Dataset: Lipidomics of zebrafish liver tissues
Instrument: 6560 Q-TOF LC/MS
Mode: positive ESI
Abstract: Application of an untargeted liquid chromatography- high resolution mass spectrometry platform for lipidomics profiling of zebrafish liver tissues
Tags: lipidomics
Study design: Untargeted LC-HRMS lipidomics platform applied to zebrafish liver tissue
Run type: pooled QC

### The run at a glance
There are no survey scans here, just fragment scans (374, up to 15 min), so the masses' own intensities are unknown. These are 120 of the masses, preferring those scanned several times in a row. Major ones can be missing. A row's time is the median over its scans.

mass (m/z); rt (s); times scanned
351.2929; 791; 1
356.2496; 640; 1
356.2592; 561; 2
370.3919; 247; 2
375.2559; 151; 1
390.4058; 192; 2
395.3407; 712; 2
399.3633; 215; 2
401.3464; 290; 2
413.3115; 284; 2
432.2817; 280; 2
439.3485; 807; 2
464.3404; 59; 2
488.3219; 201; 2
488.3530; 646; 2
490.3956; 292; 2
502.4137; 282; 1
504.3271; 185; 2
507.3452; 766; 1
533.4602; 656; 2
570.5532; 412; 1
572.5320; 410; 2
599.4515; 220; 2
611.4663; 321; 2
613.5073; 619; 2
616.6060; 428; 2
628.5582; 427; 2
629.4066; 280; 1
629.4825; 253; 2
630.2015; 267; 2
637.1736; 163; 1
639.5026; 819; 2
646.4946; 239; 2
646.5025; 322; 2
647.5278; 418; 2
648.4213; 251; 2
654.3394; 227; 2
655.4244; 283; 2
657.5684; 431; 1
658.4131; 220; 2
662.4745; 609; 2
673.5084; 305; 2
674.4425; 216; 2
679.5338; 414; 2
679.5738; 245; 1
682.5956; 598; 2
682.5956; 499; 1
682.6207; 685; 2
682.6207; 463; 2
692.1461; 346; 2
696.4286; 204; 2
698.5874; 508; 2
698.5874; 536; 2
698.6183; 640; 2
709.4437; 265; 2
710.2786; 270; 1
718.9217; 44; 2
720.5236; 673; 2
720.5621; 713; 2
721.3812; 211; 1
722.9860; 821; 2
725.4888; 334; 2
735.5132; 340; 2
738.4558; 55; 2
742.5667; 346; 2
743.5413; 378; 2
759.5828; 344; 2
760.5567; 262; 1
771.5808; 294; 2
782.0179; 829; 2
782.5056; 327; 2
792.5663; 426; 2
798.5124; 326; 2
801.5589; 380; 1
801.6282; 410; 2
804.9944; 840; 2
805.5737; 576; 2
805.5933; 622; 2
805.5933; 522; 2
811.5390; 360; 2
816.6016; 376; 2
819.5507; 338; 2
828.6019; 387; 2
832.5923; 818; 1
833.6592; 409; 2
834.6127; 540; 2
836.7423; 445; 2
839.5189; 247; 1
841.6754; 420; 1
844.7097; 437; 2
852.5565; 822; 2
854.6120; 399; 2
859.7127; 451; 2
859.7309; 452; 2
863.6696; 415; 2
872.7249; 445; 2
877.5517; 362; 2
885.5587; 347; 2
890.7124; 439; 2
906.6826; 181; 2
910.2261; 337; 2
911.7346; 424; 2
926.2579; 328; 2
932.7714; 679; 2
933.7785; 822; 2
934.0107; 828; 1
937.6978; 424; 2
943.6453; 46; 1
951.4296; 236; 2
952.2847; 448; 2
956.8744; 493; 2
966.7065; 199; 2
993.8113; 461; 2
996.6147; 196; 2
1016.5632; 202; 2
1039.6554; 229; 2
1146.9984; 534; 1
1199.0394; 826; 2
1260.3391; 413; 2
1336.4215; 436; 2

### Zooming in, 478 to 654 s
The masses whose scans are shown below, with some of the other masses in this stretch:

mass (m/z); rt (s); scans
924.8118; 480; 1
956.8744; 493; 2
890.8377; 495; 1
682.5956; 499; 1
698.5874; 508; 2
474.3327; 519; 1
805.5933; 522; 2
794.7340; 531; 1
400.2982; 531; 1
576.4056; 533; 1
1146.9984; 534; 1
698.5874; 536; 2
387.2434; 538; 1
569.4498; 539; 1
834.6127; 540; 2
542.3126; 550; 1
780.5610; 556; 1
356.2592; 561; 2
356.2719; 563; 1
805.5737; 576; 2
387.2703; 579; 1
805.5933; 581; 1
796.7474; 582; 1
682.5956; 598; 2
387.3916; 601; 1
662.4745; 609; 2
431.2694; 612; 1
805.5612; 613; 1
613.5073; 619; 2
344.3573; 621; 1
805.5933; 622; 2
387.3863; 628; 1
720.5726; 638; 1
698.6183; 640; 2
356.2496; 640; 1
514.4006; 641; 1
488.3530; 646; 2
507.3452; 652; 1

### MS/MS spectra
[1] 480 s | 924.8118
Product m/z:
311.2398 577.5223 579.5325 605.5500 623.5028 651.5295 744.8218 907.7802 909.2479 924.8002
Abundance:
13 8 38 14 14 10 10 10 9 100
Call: The ion is C59H106NO6+. Estimated probability 0.99. Class: Glycerolipids.
Fragment ions: m/z 579.5325 C37H71O4+; m/z 605.5500 C39H73O4+; m/z 623.5028 C41H67O4+; m/z 924.8002 C59H106NO6+ (precursor)

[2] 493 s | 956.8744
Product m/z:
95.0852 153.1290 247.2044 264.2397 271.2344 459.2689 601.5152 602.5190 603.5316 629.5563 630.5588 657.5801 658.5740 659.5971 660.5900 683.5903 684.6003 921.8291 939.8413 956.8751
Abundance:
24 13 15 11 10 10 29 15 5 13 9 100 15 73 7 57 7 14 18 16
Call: triacylglycerol; TG 58:4; C61H110O6; [M+NH4]+.
Fragment ions: m/z 95.0852 C7H11+; m/z 247.2044 C17H27O+; m/z 601.5152 C39H69O4+; m/z 603.5316 C39H71O4+; m/z 657.5801 C43H77O4+; m/z 658.5740 C42H76NO4+; m/z 659.5971 C43H79O4+; m/z 660.5900 C42H78NO4+; m/z 921.8291 C61H109O5+ loss of H2O + NH3; m/z 939.8413 C61H111O6+ loss of NH3

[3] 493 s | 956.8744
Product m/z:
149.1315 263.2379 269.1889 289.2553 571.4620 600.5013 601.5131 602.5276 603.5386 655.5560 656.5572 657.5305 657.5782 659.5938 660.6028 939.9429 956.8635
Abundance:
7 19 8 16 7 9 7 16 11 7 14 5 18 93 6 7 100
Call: C61H114NO6+; most likely C61H110O6 as [M+NH4]+. No structure assigned. Estimated probability 1.00.
Fragment ions: m/z 149.1315 C11H17+; m/z 263.2379 C18H31O+; m/z 269.1889 C19H25O+; m/z 600.5013 C38H66NO4+; m/z 602.5276 C39H70O4+•; m/z 656.5572 C42H74NO4+; m/z 657.5782 C43H77O4+; m/z 659.5938 C43H79O4+; m/z 956.8635 C61H114NO6+ (precursor)

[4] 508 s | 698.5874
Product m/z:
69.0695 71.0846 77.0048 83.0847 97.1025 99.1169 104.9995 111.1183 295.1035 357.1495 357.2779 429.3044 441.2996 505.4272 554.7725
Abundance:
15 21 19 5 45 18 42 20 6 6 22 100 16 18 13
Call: Small ions: 99.1169 C7H15+, 71.0846 C5H11+, 69.0695 C5H9+.

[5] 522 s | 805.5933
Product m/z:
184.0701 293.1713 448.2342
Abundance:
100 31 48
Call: Ion formula probably C46H82N2O7P+.

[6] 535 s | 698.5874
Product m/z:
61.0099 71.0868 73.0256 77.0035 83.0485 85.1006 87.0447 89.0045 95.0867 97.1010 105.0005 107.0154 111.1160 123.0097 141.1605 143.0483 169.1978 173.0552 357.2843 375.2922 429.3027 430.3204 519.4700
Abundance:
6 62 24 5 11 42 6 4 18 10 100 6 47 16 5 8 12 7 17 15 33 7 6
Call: Small ions: 173.0552 C6H9N2O4+, 111.1160 C8H15+, 97.1010 C7H13+, 87.0447 C4H7O2+, 85.1006 C6H13+.

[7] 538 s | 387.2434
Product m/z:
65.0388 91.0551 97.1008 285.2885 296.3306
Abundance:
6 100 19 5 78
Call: Small ions: 97.1008 C7H13+, 91.0551 C7H7+, 65.0388 C5H5+. Often a marker: 91.0551 (benzyl or tropylium); isomers are possible.

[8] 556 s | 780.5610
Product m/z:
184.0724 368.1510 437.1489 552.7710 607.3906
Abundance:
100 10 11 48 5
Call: Fragments are those of a phosphatidylcholine. Mass fits PC 36:5, C44H78NO8P, as [M+H]+.
Fragment ions: m/z 184.0724 C5H15NO4P+; m/z 368.1510 C21H22NO5+

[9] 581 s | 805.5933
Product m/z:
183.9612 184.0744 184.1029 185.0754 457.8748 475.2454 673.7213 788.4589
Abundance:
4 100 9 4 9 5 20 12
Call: A weak lead: SM 41:7;O3, C46H81N2O7P, [M+H]+. Estimated probability 0.63.

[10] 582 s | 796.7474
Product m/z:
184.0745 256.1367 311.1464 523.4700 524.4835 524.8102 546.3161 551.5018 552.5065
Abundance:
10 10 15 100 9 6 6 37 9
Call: triacylglycerol; TG 46:0; C49H94O6; [M+NH4]+. Sum composition; the individual chains are not resolved.
Fragment ions: m/z 523.4700 C33H63O4+; m/z 551.5018 C35H67O4+

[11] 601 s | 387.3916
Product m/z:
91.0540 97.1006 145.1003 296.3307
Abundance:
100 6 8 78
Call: Small ions: 145.1003 C11H13+, 97.1006 C7H13+, 91.0540 C7H7+. Often a marker: 91.0540 (benzyl or tropylium); isomers are possible.

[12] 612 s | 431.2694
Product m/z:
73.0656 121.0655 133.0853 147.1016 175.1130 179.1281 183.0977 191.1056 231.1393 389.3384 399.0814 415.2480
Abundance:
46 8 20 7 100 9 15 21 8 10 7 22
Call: Small ions: 121.0655 C8H9O+, 73.0656 C4H9O+.

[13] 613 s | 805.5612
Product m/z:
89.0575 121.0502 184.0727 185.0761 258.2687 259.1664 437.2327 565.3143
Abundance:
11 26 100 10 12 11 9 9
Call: Ion formula probably C45H78N2O8P+. Estimated probability 0.81.
Fragment ions: m/z 121.0502 C4H9O4+; m/z 184.0727 C5H15NO4P+; m/z 259.1664 C12H23N2O4+

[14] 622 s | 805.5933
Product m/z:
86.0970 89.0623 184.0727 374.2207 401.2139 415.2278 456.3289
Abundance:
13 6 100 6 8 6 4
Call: A weak lead: SM 41:7;O3, C46H81N2O7P, [M+H]+. Estimated probability 0.63.
Fragment ions: m/z 86.0970 C5H12N+; m/z 184.0727 C5H15NO4P+

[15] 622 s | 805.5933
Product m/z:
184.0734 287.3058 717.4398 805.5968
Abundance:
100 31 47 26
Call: A weak lead: SM 41:7;O3, C46H81N2O7P, [M+H]+. Estimated probability 0.54.
Fragment ions: m/z 184.0734 C5H15NO4P+; m/z 287.3058 C17H39N2O+

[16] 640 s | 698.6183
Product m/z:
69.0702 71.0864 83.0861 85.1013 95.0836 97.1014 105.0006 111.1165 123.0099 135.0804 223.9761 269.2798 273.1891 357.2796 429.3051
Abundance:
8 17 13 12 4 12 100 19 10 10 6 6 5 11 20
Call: Small ions: 111.1165 C8H15+, 97.1014 C7H13+, 85.1013 C6H13+, 83.0861 C6H11+, 71.0864 C5H11+, 69.0702 C5H9+.

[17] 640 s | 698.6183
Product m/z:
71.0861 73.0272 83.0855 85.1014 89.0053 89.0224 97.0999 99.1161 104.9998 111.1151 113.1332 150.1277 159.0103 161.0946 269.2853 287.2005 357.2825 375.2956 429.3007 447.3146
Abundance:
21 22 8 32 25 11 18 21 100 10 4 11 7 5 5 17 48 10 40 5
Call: Small ions: 150.1277 C10H16N+, 99.1161 C7H15+, 89.0224 C3H5O3+, 85.1014 C6H13+, 83.0855 C6H11+, 73.0272 C3H5O2+, 71.0861 C5H11+.

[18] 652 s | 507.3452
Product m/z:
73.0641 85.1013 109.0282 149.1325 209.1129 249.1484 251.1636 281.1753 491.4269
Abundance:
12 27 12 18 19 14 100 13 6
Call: Candidate ion formulas, none certain: C28H47N2O6+, score 0.25. Small ions: 149.1325 C11H17+, 85.1013 C6H13+.

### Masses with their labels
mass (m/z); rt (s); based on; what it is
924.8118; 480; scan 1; C59H106NO6+
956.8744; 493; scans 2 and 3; TG 58:4, C61H110O6 [M+NH4]+
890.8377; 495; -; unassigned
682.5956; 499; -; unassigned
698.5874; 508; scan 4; unassigned
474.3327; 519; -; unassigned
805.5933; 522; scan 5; tentatively C46H82N2O7P+
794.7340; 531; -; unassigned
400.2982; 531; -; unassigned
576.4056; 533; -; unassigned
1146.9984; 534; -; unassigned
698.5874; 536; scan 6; unassigned
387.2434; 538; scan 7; unassigned
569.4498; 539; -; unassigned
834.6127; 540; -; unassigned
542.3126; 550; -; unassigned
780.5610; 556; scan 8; PC 36:5, C44H78NO8P [M+H]+
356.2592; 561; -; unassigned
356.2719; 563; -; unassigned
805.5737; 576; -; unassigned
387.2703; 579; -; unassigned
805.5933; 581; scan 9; tentatively SM 41:7;O3, C46H81N2O7P [M+H]+
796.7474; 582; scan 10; TG 46:0, C49H94O6 [M+NH4]+
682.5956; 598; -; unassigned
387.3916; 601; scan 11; unassigned
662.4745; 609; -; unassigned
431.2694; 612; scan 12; unassigned
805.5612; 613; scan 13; tentatively C45H78N2O8P+
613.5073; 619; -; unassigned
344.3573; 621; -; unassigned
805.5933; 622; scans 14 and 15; tentatively SM 41:7;O3, C46H81N2O7P [M+H]+
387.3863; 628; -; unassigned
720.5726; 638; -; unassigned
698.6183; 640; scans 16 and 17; unassigned
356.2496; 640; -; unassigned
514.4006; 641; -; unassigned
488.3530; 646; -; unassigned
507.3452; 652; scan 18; unassigned